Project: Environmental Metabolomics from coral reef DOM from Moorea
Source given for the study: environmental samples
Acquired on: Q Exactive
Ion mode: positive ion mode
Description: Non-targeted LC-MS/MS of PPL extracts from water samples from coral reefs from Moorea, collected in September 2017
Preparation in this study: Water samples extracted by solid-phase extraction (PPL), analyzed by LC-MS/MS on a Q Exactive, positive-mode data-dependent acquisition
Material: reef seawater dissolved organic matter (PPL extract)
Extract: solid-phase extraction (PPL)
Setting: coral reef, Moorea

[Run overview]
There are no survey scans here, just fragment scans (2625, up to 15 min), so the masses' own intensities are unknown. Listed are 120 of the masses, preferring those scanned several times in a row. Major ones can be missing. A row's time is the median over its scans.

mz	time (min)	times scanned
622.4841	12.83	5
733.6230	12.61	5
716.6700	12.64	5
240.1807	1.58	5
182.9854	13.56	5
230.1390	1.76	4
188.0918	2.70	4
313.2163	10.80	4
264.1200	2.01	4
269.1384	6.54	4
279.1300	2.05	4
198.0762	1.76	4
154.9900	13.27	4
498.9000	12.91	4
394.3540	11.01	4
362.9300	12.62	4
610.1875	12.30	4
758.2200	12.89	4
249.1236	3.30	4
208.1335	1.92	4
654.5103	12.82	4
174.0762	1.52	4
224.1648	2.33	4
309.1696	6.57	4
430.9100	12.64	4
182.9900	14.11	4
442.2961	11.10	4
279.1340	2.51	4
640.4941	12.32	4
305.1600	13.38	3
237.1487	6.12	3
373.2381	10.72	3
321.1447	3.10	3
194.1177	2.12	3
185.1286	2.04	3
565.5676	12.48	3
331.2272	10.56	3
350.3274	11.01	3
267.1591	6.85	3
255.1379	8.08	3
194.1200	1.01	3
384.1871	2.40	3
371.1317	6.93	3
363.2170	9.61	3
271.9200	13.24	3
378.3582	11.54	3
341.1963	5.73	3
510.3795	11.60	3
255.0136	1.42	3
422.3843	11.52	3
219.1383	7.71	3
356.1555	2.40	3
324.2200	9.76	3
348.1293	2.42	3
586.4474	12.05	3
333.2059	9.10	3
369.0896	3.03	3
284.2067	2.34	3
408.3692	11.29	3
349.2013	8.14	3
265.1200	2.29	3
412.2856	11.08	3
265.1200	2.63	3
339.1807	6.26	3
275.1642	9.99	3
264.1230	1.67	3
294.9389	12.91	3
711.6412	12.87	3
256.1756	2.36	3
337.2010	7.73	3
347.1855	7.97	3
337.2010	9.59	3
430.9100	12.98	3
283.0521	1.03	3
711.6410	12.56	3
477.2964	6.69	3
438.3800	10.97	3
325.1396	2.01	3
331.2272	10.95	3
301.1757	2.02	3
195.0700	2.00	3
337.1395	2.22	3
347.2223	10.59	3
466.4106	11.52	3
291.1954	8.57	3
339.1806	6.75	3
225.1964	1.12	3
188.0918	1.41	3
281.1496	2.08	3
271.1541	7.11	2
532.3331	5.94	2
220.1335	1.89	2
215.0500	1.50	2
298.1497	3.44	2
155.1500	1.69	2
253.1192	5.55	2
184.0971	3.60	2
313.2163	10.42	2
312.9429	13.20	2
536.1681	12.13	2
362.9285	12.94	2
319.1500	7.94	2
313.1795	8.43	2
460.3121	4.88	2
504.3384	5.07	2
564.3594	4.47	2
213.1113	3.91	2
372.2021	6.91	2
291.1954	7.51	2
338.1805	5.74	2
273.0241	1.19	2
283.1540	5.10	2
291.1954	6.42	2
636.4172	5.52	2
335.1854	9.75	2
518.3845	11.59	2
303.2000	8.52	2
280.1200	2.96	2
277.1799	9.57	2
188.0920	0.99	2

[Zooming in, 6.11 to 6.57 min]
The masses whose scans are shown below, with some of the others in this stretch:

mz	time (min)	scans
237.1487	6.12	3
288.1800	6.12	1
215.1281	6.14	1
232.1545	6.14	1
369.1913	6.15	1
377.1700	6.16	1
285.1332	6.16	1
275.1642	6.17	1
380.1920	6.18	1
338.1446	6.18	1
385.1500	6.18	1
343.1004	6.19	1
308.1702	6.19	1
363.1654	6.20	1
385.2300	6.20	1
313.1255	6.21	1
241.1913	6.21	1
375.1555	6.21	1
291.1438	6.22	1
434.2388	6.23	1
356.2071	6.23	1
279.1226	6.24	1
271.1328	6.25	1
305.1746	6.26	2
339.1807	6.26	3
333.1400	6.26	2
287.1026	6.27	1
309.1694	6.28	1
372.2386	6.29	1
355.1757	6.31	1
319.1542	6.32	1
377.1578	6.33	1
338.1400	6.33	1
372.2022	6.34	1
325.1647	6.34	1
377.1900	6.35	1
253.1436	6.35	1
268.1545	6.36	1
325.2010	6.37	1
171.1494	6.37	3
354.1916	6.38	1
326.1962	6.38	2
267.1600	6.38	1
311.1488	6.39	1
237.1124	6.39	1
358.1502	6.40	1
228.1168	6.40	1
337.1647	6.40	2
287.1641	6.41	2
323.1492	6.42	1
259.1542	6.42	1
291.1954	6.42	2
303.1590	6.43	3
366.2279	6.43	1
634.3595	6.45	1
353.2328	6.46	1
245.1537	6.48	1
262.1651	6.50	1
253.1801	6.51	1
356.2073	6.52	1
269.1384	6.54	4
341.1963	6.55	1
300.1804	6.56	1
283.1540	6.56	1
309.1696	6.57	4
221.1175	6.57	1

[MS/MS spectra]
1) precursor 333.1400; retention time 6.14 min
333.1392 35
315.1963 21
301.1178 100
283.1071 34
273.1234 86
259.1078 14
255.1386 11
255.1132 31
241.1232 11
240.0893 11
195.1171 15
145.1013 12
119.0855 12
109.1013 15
Small ions: 119.0855 C9H11+, 109.1013 C8H13+. No formula scored well. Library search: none.

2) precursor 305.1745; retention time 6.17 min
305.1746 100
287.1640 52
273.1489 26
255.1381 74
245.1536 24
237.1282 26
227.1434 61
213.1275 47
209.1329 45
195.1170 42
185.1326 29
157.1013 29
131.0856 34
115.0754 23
The ion is C18H25O4+.
Annotated peaks: 305.1746 = C18H25O4+ (precursor); 287.1640 = C18H23O3+; 273.1489 = C17H21O3+; 255.1381 = C17H19O2+; 245.1536 = C16H21O2+; 237.1282 = C17H17O+; 227.1434 = C16H19O+; 213.1275 = C15H17O+; 209.1329 = C16H17+; 195.1170 = C15H15+; 185.1326 = C14H17+; 157.1013 = C12H13+; 115.0754 = C6H11O2+

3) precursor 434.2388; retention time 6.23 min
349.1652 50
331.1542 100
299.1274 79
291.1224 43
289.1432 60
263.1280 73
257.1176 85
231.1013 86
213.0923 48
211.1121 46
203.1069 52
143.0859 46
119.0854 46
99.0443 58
Best ion formula, uncertain: C20H36NO9+.
Annotated peaks: 349.1652 = C19H25O6+; 331.1542 = C19H23O5+; 289.1432 = C17H21O4+; 231.1013 = C14H15O3+; 211.1121 = C15H15O+; 203.1069 = C13H15O2+; 143.0859 = C11H11+; 119.0854 = C9H11+; 99.0443 = C5H7O2+

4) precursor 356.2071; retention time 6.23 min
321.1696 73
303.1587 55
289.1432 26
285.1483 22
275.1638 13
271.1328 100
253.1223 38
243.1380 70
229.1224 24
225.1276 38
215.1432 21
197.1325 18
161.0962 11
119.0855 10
The ion is C18H30NO6+.
Annotated peaks: 321.1696 = C18H25O5+; 303.1587 = C18H23O4+; 289.1432 = C17H21O4+; 285.1483 = C18H21O3+; 275.1638 = C17H23O3+; 271.1328 = C17H19O3+; 253.1223 = C17H17O2+; 243.1380 = C16H19O2+; 229.1224 = C15H17O2+; 225.1276 = C16H17O+; 215.1432 = C15H19O+; 197.1325 = C15H17+; 161.0962 = C11H13O+; 119.0855 = C9H11+

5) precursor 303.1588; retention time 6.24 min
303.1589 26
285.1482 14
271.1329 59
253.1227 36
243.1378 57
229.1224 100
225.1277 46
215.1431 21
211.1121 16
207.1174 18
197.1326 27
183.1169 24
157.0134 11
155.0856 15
The ion is C18H23O4+.
Annotated peaks: 303.1589 = C18H23O4+ (precursor); 285.1482 = C18H21O3+; 271.1329 = C17H19O3+; 253.1227 = C17H17O2+; 243.1378 = C16H19O2+; 229.1224 = C15H17O2+; 225.1277 = C16H17O+; 215.1431 = C15H19O+; 211.1121 = C15H15O+; 207.1174 = C16H15+; 197.1326 = C15H17+; 183.1169 = C14H15+; 155.0856 = C12H11+

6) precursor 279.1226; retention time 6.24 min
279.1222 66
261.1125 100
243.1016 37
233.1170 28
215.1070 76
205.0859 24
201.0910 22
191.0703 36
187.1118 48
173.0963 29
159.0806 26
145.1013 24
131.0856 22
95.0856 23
Ion C15H19O5+, likely [M+H]+ of C15H18O5; structure open.
Annotated peaks: 279.1222 = C15H19O5+ (precursor); 261.1125 = C15H17O4+; 243.1016 = C15H15O3+; 233.1170 = C14H17O3+; 215.1070 = C14H15O2+; 205.0859 = C12H13O3+; 201.0910 = C13H13O2+; 191.0703 = C11H11O3+; 187.1118 = C13H15O+; 173.0963 = C12H13O+; 159.0806 = C11H11O+; 95.0856 = C7H11+

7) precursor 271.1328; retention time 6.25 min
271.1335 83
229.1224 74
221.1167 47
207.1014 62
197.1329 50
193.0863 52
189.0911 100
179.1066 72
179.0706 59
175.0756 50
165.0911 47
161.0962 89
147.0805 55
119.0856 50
The ion is C17H19O3+.
Annotated peaks: 271.1335 = C17H19O3+ (precursor); 229.1224 = C15H17O2+; 221.1167 = C13H17O3+; 207.1014 = C12H15O3+; 197.1329 = C15H17+; 193.0863 = C11H13O3+; 189.0911 = C12H13O2+; 179.1066 = C11H15O2+; 179.0706 = C10H11O3+; 175.0756 = C11H11O2+; 165.0911 = C10H13O2+; 161.0962 = C11H13O+; 147.0805 = C10H11O+; 119.0856 = C9H11+

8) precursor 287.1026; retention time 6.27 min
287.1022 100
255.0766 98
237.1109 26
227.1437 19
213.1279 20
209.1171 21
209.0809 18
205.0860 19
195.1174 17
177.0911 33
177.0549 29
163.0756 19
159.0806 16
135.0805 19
Ion C15H15N2O4+, likely [M+H]+ of C15H14N2O4; structure open.
Structure candidates for C15H14N2O4 [M+H]+, most likely first: 0.14 COC(OC)c1nc(C(=O)O)cc2c1[nH]c1ccccc12 (in silico); 0.86 not listed
Annotated peaks: 287.1022 = C15H15N2O4+ (precursor); 255.0766 = C14H11N2O3+; 209.0809 = C11H13O4+; 205.0860 = C12H13O3+; 177.0911 = C11H13O2+; 177.0549 = C10H9O3+; 163.0756 = C10H11O2+; 159.0806 = C11H11O+; 135.0805 = C9H11O+

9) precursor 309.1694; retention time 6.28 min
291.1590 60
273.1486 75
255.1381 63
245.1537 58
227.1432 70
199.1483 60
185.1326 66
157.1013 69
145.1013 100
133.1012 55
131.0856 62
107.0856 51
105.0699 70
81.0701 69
The ion is C17H25O5+.
Annotated peaks: 291.1590 = C17H23O4+; 273.1486 = C17H21O3+; 255.1381 = C17H19O2+; 245.1537 = C16H21O2+; 227.1432 = C16H19O+; 199.1483 = C15H19+; 185.1326 = C14H17+; 157.1013 = C12H13+; 133.1012 = C10H13+; 107.0856 = C8H11+; 105.0699 = C8H9+; 81.0701 = C6H9+

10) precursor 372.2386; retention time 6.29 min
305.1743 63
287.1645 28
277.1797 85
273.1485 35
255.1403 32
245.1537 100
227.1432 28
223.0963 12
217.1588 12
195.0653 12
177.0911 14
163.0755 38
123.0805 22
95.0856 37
Ion C19H34NO6+, likely [M+NH4]+ of C19H30O6; structure open.
Annotated peaks: 305.1743 = C18H25O4+; 287.1645 = C18H23O3+; 277.1797 = C17H25O3+; 273.1485 = C17H21O3+; 245.1537 = C16H21O2+; 227.1432 = C16H19O+; 195.0653 = C10H11O4+; 177.0911 = C11H13O2+; 163.0755 = C10H11O2+; 123.0805 = C8H11O+; 95.0856 = C7H11+

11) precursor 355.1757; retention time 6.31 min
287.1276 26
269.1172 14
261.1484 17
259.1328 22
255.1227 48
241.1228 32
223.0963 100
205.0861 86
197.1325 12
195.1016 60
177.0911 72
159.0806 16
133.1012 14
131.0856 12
Best ion formula, uncertain: C18H27O7+.
Annotated peaks: 287.1276 = C17H19O4+; 269.1172 = C17H17O3+; 261.1484 = C16H21O3+; 259.1328 = C16H19O3+; 255.1227 = C13H19O5+; 241.1228 = C16H17O2+; 223.0963 = C12H15O4+; 205.0861 = C12H13O3+; 197.1325 = C15H17+; 195.1016 = C11H15O3+; 177.0911 = C11H13O2+; 159.0806 = C11H11O+; 133.1012 = C10H13+

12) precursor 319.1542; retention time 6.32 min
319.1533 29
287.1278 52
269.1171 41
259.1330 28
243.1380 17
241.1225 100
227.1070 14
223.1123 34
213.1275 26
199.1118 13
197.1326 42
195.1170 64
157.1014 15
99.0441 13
The ion is C18H23O5+.
Annotated peaks: 319.1533 = C18H23O5+ (precursor); 287.1278 = C17H19O4+; 269.1171 = C17H17O3+; 259.1330 = C16H19O3+; 243.1380 = C16H19O2+; 241.1225 = C16H17O2+; 227.1070 = C15H15O2+; 223.1123 = C16H15O+; 213.1275 = C15H17O+; 199.1118 = C14H15O+; 197.1326 = C15H17+; 195.1170 = C15H15+; 157.1014 = C12H13+; 99.0441 = C5H7O2+

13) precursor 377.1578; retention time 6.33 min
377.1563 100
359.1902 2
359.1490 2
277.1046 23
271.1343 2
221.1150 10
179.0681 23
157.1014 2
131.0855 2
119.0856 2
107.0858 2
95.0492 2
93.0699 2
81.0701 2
Best ion formula, uncertain: C18H26NaO7+. Another ion of the same compound would help confirm this.
Annotated peaks: 377.1563 = C18H26NaO7+ (precursor); 277.1046 = C13H18NaO5+; 221.1150 = C11H18NaO3+; 179.0681 = C8H12NaO3+; 157.1014 = C12H13+; 119.0856 = C9H11+; 107.0858 = C8H11+; 95.0492 = C6H7O+; 93.0699 = C7H9+; 81.0701 = C6H9+

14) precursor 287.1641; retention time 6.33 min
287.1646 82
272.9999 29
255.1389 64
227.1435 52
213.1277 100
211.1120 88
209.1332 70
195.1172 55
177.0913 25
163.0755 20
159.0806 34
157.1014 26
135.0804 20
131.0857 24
The ion is C18H23O3+.
Annotated peaks: 287.1646 = C18H23O3+ (precursor); 255.1389 = C17H19O2+; 227.1435 = C16H19O+; 213.1277 = C15H17O+; 211.1120 = C15H15O+; 209.1332 = C16H17+; 195.1172 = C15H15+; 177.0913 = C11H13O2+; 163.0755 = C10H11O2+; 159.0806 = C11H11O+; 157.1014 = C12H13+; 135.0804 = C9H11O+

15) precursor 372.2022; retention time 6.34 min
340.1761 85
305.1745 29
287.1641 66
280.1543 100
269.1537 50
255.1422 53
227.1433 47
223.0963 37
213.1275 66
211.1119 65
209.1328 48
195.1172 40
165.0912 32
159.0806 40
Best ion formula, uncertain: C18H30NO7+. Another ion of the same compound would help confirm this.
Annotated peaks: 340.1761 = C17H26NO6+; 280.1543 = C15H22NO4+; 227.1433 = C16H19O+; 223.0963 = C12H15O4+; 213.1275 = C15H17O+; 211.1119 = C15H15O+; 209.1328 = C16H17+; 195.1172 = C15H15+; 165.0912 = C10H13O2+; 159.0806 = C11H11O+

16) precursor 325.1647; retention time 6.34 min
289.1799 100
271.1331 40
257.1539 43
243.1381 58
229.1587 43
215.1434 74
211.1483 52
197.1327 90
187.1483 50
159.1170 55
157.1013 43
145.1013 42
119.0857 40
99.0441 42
Ion C17H25O6+, likely [M+H]+ of C17H24O6; structure open.
Annotated peaks: 271.1331 = C17H19O3+; 243.1381 = C16H19O2+; 229.1587 = C16H21O+; 215.1434 = C15H19O+; 211.1483 = C16H19+; 197.1327 = C15H17+; 187.1483 = C14H19+; 159.1170 = C12H15+; 157.1013 = C12H13+; 119.0857 = C9H11+; 99.0441 = C5H7O2+

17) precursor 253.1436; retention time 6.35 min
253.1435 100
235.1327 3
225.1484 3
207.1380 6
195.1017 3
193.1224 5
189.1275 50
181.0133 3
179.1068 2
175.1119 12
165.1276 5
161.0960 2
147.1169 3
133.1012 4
Ion C14H21O4+, likely [M+H]+ of C14H20O4; structure open.
Annotated peaks: 253.1435 = C14H21O4+ (precursor); 235.1327 = C14H19O3+; 225.1484 = C13H21O3+; 207.1380 = C13H19O2+; 195.1017 = C11H15O3+; 193.1224 = C12H17O2+; 189.1275 = C13H17O+; 179.1068 = C11H15O2+; 175.1119 = C12H15O+; 165.1276 = C11H17O+; 161.0960 = C11H13O+; 147.1169 = C11H15+; 133.1012 = C10H13+

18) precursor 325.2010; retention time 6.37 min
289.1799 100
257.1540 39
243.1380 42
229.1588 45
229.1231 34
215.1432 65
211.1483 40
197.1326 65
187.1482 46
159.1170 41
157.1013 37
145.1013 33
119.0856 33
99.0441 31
The ion is C18H29O5+.
Annotated peaks: 289.1799 = C18H25O3+; 257.1540 = C17H21O2+; 243.1380 = C16H19O2+; 229.1588 = C16H21O+; 229.1231 = C15H17O2+; 215.1432 = C15H19O+; 211.1483 = C16H19+; 197.1326 = C15H17+; 187.1482 = C14H19+; 159.1170 = C12H15+; 157.1013 = C12H13+; 119.0856 = C9H11+; 99.0441 = C5H7O2+

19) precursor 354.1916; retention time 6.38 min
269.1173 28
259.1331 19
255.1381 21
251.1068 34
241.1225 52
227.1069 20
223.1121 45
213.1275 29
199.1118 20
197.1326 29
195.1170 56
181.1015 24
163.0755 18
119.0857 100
Ion C18H28NO6+, likely [M+NH4]+ of C18H24O6; structure open.
Annotated peaks: 269.1173 = C17H17O3+; 259.1331 = C16H19O3+; 255.1381 = C17H19O2+; 251.1068 = C17H15O2+; 241.1225 = C16H17O2+; 227.1069 = C15H15O2+; 223.1121 = C16H15O+; 213.1275 = C15H17O+; 197.1326 = C15H17+; 195.1170 = C15H15+; 181.1015 = C14H13+; 163.0755 = C10H11O2+; 119.0857 = C9H11+

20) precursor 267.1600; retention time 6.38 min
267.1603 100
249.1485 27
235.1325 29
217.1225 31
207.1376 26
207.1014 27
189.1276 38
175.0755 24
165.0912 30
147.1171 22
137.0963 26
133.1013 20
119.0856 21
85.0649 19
The ion is C15H23O4+.
Annotated peaks: 267.1603 = C15H23O4+ (precursor); 249.1485 = C15H21O3+; 235.1325 = C14H19O3+; 217.1225 = C14H17O2+; 207.1376 = C13H19O2+; 207.1014 = C12H15O3+; 189.1276 = C13H17O+; 165.0912 = C10H13O2+; 147.1171 = C11H15+; 137.0963 = C9H13O+; 133.1013 = C10H13+; 119.0856 = C9H11+; 85.0649 = C5H9O+

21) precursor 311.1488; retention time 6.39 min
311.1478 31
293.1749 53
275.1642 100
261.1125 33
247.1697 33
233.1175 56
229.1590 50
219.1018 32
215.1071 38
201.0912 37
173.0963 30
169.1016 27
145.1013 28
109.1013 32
Ion C16H23O6+, likely [M+H]+ of C16H22O6; structure open.
Annotated peaks: 311.1478 = C16H23O6+ (precursor); 261.1125 = C15H17O4+; 233.1175 = C14H17O3+; 219.1018 = C13H15O3+; 215.1071 = C14H15O2+; 201.0912 = C13H13O2+; 173.0963 = C12H13O+; 169.1016 = C13H13+; 109.1013 = C8H13+

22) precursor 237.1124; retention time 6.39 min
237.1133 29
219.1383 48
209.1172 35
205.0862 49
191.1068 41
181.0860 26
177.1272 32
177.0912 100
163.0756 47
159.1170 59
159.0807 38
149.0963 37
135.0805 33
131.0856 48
The ion is C13H17O4+.
Annotated peaks: 237.1133 = C13H17O4+ (precursor); 209.1172 = C12H17O3+; 205.0862 = C12H13O3+; 191.1068 = C12H15O2+; 181.0860 = C10H13O3+; 177.0912 = C11H13O2+; 163.0756 = C10H11O2+; 159.1170 = C12H15+; 159.0807 = C11H11O+; 149.0963 = C10H13O+; 135.0805 = C9H11O+

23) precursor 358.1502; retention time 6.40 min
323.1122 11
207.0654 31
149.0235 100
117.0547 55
Ion C16H24NO8+, likely [M+NH4]+ of C16H20O8; structure open. Class: Benzene and substituted derivatives.
Annotated peaks: 323.1122 = C16H19O7+; 207.0654 = C11H11O4+; 149.0235 = C8H5O3+; 117.0547 = C5H9O3+

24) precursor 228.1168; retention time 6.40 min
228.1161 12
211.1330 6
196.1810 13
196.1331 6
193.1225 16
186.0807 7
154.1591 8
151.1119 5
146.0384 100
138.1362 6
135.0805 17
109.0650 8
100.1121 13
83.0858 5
Small ions: 135.0805 C9H11O+, 109.0650 C7H9O+, 100.1121 C6H14N+, 83.0858 C6H11+. Tentative formulas, best first: C10H18N3OS+, score 0.16. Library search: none.

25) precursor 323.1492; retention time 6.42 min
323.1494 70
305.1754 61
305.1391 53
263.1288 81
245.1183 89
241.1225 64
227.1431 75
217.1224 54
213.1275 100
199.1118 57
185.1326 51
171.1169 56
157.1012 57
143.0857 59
The ion is C17H23O6+.
Annotated peaks: 323.1494 = C17H23O6+ (precursor); 305.1391 = C17H21O5+; 263.1288 = C15H19O4+; 245.1183 = C15H17O3+; 241.1225 = C16H17O2+; 227.1431 = C16H19O+; 217.1224 = C14H17O2+; 213.1275 = C15H17O+; 199.1118 = C14H15O+; 185.1326 = C14H17+; 171.1169 = C13H15+; 157.1012 = C12H13+; 143.0857 = C11H11+

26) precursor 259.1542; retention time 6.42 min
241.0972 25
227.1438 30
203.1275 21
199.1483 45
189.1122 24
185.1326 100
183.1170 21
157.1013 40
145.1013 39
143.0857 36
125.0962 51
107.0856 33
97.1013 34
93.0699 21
Best ion formula, uncertain: C13H23O5+. A better scan would help confirm this.
Annotated peaks: 203.1275 = C10H19O4+; 189.1122 = C9H17O4+; 157.1013 = C12H13+; 143.0857 = C11H11+; 125.0962 = C8H13O+; 107.0856 = C8H11+; 97.1013 = C7H13+; 93.0699 = C7H9+

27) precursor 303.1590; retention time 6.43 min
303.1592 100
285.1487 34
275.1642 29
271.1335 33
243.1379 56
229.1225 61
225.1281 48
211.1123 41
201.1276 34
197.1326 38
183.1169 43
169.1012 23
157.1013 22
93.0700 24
The ion is C18H23O4+.
Annotated peaks: 303.1592 = C18H23O4+ (precursor); 285.1487 = C18H21O3+; 275.1642 = C17H23O3+; 271.1335 = C17H19O3+; 243.1379 = C16H19O2+; 229.1225 = C15H17O2+; 225.1281 = C16H17O+; 211.1123 = C15H15O+; 201.1276 = C14H17O+; 197.1326 = C15H17+; 183.1169 = C14H15+; 169.1012 = C13H13+; 157.1013 = C12H13+; 93.0700 = C7H9+

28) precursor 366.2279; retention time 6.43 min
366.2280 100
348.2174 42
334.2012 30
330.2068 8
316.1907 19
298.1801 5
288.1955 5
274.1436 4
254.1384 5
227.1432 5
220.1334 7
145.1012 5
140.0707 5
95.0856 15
The ion is C20H32NO5+.
Annotated peaks: 366.2280 = C20H32NO5+ (precursor); 348.2174 = C20H30NO4+; 334.2012 = C19H28NO4+; 330.2068 = C20H28NO3+; 316.1907 = C19H26NO3+; 298.1801 = C19H24NO2+; 288.1955 = C18H26NO2+; 254.1384 = C13H20NO4+; 220.1334 = C13H18NO2+; 140.0707 = C7H10NO2+; 95.0856 = C7H11+

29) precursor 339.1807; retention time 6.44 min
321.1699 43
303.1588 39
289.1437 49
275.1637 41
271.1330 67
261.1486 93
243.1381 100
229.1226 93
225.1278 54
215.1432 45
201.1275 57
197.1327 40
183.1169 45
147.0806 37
The ion is C18H27O6+.
Annotated peaks: 321.1699 = C18H25O5+; 303.1588 = C18H23O4+; 289.1437 = C17H21O4+; 275.1637 = C17H23O3+; 271.1330 = C17H19O3+; 261.1486 = C16H21O3+; 243.1381 = C16H19O2+; 229.1226 = C15H17O2+; 225.1278 = C16H17O+; 215.1432 = C15H19O+; 201.1275 = C14H17O+; 197.1327 = C15H17+; 183.1169 = C14H15+; 147.0806 = C10H11O+

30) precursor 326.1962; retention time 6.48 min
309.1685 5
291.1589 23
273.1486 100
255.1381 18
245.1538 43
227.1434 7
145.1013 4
Ion C17H28NO5+, likely [M+NH4]+ of C17H24O5; structure open.
Annotated peaks: 291.1589 = C17H23O4+; 273.1486 = C17H21O3+; 255.1381 = C17H19O2+; 245.1538 = C16H21O2+; 227.1434 = C16H19O+

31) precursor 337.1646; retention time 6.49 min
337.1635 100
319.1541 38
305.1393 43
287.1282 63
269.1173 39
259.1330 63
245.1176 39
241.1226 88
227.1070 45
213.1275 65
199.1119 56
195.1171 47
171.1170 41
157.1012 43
Ion C18H25O6+, likely [M+H]+ of C18H24O6; structure open.
Annotated peaks: 337.1635 = C18H25O6+ (precursor); 319.1541 = C18H23O5+; 305.1393 = C17H21O5+; 287.1282 = C17H19O4+; 269.1173 = C17H17O3+; 259.1330 = C16H19O3+; 245.1176 = C15H17O3+; 241.1226 = C16H17O2+; 227.1070 = C15H15O2+; 213.1275 = C15H17O+; 199.1119 = C14H15O+; 195.1171 = C15H15+; 171.1170 = C13H15+; 157.1012 = C12H13+

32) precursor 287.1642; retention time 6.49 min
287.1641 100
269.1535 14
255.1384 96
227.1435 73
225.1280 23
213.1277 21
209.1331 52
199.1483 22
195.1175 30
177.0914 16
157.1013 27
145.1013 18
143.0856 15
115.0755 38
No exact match. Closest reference: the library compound, COC(=O)C1=CC(O)C23OOC1CC2(C)CCC3C(C)C ([M+H-2H2O]+ 261.1485), shifted by +26.0157 (+C2H2). Ion formula C18H23O3+. The link is tentative.
Annotated peaks: 287.1641 = C18H23O3+ (precursor); 269.1535 = C18H21O2+; 255.1384 = C17H19O2+; 227.1435 = C16H19O+; 213.1277 = C15H17O+; 209.1331 = C16H17+; 199.1483 = C15H19+; 177.0914 = C11H13O2+; 157.1013 = C12H13+; 143.0856 = C11H11+

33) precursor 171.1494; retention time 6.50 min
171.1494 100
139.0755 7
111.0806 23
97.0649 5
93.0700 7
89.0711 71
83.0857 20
Ion C9H19N2O+, likely [M+H]+ of C9H18N2O; structure open.
Structure candidates for C9H18N2O [M+H]+, most likely first: 0.14 3-Cyclohexyl-1,1-dimethylurea, CN(C)C(=O)NC1CCCCC1; 0.05 1-Cyclohexyl-3-ethylurea, CCNC(=O)NC1CCCCC1; 0.81 not listed
Annotated peaks: 171.1494 = C9H19N2O+ (precursor); 111.0806 = C7H11O+; 97.0649 = C6H9O+; 93.0700 = C7H9+; 89.0711 = C3H9N2O+; 83.0857 = C6H11+

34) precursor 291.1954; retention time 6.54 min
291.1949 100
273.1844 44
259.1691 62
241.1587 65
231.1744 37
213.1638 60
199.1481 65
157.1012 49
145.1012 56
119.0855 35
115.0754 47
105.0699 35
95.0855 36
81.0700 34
The ion is C18H27O3+.
Annotated peaks: 291.1949 = C18H27O3+ (precursor); 273.1844 = C18H25O2+; 259.1691 = C17H23O2+; 241.1587 = C17H21O+; 231.1744 = C16H23O+; 213.1638 = C16H21+; 199.1481 = C15H19+; 157.1012 = C12H13+; 119.0855 = C9H11+; 115.0754 = C6H11O2+; 105.0699 = C8H9+; 95.0855 = C7H11+; 81.0700 = C6H9+

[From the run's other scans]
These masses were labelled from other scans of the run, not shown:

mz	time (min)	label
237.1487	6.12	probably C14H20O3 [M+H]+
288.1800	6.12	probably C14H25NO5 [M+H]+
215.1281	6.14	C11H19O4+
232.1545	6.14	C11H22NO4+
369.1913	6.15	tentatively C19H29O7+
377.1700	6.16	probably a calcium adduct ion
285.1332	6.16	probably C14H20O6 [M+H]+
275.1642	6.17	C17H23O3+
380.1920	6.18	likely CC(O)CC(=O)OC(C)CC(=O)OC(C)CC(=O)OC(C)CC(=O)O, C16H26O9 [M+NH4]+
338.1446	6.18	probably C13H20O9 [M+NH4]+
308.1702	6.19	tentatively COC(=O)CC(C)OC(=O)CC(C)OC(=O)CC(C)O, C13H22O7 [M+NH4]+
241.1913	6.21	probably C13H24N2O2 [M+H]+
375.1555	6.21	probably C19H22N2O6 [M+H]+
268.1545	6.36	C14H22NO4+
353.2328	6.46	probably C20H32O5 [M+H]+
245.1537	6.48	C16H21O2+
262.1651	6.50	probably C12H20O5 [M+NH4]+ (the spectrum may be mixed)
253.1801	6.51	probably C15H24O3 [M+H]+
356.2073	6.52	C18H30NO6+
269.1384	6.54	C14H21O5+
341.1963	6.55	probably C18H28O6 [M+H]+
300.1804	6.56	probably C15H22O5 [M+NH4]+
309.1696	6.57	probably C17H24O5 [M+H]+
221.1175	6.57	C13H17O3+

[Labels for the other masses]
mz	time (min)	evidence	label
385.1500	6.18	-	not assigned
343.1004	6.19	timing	probably [M+Na]+ of the molecule that gives 338.1446 (C13H20O9)
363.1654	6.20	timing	probably [M+H]+ of the molecule that gives 380.1920 (C16H26O9)
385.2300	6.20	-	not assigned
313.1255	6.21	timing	probably [M+Na]+ of the molecule that gives 308.1702 (tentatively COC(=O)CC(C)OC(=O)CC(C)OC(=O)CC(C)O)
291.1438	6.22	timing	probably [M+H]+ of the molecule that gives 308.1702 (tentatively COC(=O)CC(C)OC(=O)CC(C)OC(=O)CC(C)O)
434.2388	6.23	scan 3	tentatively C20H36NO9+
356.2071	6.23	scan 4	C18H30NO6+
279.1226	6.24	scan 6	probably C15H18O5 [M+H]+
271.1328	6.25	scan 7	C17H19O3+
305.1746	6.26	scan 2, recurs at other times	C18H25O4+ (perhaps background, or a peak's tail)
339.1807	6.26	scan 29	C18H27O6+
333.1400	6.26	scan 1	not assigned
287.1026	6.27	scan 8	probably C15H14N2O4 [M+H]+
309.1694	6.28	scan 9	C17H25O5+
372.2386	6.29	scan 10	probably C19H30O6 [M+NH4]+
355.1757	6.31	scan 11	tentatively C18H27O7+
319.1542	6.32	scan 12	C18H23O5+
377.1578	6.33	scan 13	tentatively C18H26NaO7+
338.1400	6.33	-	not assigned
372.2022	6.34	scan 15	tentatively C18H30NO7+
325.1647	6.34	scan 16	probably C17H24O6 [M+H]+
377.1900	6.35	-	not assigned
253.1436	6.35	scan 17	probably C14H20O4 [M+H]+
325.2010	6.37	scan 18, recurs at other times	C18H29O5+ (perhaps background, or a peak's tail)
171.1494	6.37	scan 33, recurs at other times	probably C9H18N2O [M+H]+ (perhaps background, or a peak's tail)
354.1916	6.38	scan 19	probably C18H24O6 [M+NH4]+
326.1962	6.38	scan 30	probably C17H24O5 [M+NH4]+
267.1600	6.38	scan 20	C15H23O4+
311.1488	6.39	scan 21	probably C16H22O6 [M+H]+
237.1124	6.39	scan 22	C13H17O4+
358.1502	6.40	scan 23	probably C16H20O8 [M+NH4]+
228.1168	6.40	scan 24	not assigned
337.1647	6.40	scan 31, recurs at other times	probably C18H24O6 [M+H]+ (perhaps background, or a peak's tail)
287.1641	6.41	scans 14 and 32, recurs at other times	C18H23O3+ (perhaps background, or a peak's tail)
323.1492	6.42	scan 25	C17H23O6+
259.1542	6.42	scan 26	tentatively C13H23O5+
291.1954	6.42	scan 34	C18H27O3+
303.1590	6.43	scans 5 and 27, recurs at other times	C18H23O4+ (perhaps background, or a peak's tail)
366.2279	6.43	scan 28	C20H32NO5+
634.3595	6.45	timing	probably [2M+NH4]+ of the molecule that gives 326.1962 (C17H24O5)
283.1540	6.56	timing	probably [M+H]+ of the molecule that gives 300.1804 (C15H22O5)

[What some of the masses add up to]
- At 6.18 min, 2 masses probably come from one molecule, likely CC(O)CC(=O)OC(C)CC(=O)OC(C)CC(=O)OC(C)CC(=O)O (C16H26O9): 380.1920 [M+NH4]+ and 363.1654 [M+H]+.
- At 6.18 min, 2 masses probably come from one molecule, C13H20O9: 338.1446 [M+NH4]+ and 343.1004 [M+Na]+.
- At 6.19 min, 3 masses probably come from one molecule, tentatively COC(=O)CC(C)OC(=O)CC(C)OC(=O)CC(C)O (C13H22O7): 308.1702 [M+NH4]+, 291.1438 [M+H]+ and 313.1255 [M+Na]+.
- At 6.38 min, 2 masses probably come from one molecule, C17H24O5: 326.1962 [M+NH4]+ and 634.3595 [2M+NH4]+.
- At 6.56 min, 2 masses probably come from one molecule, C15H22O5: 300.1804 [M+NH4]+ and 283.1540 [M+H]+.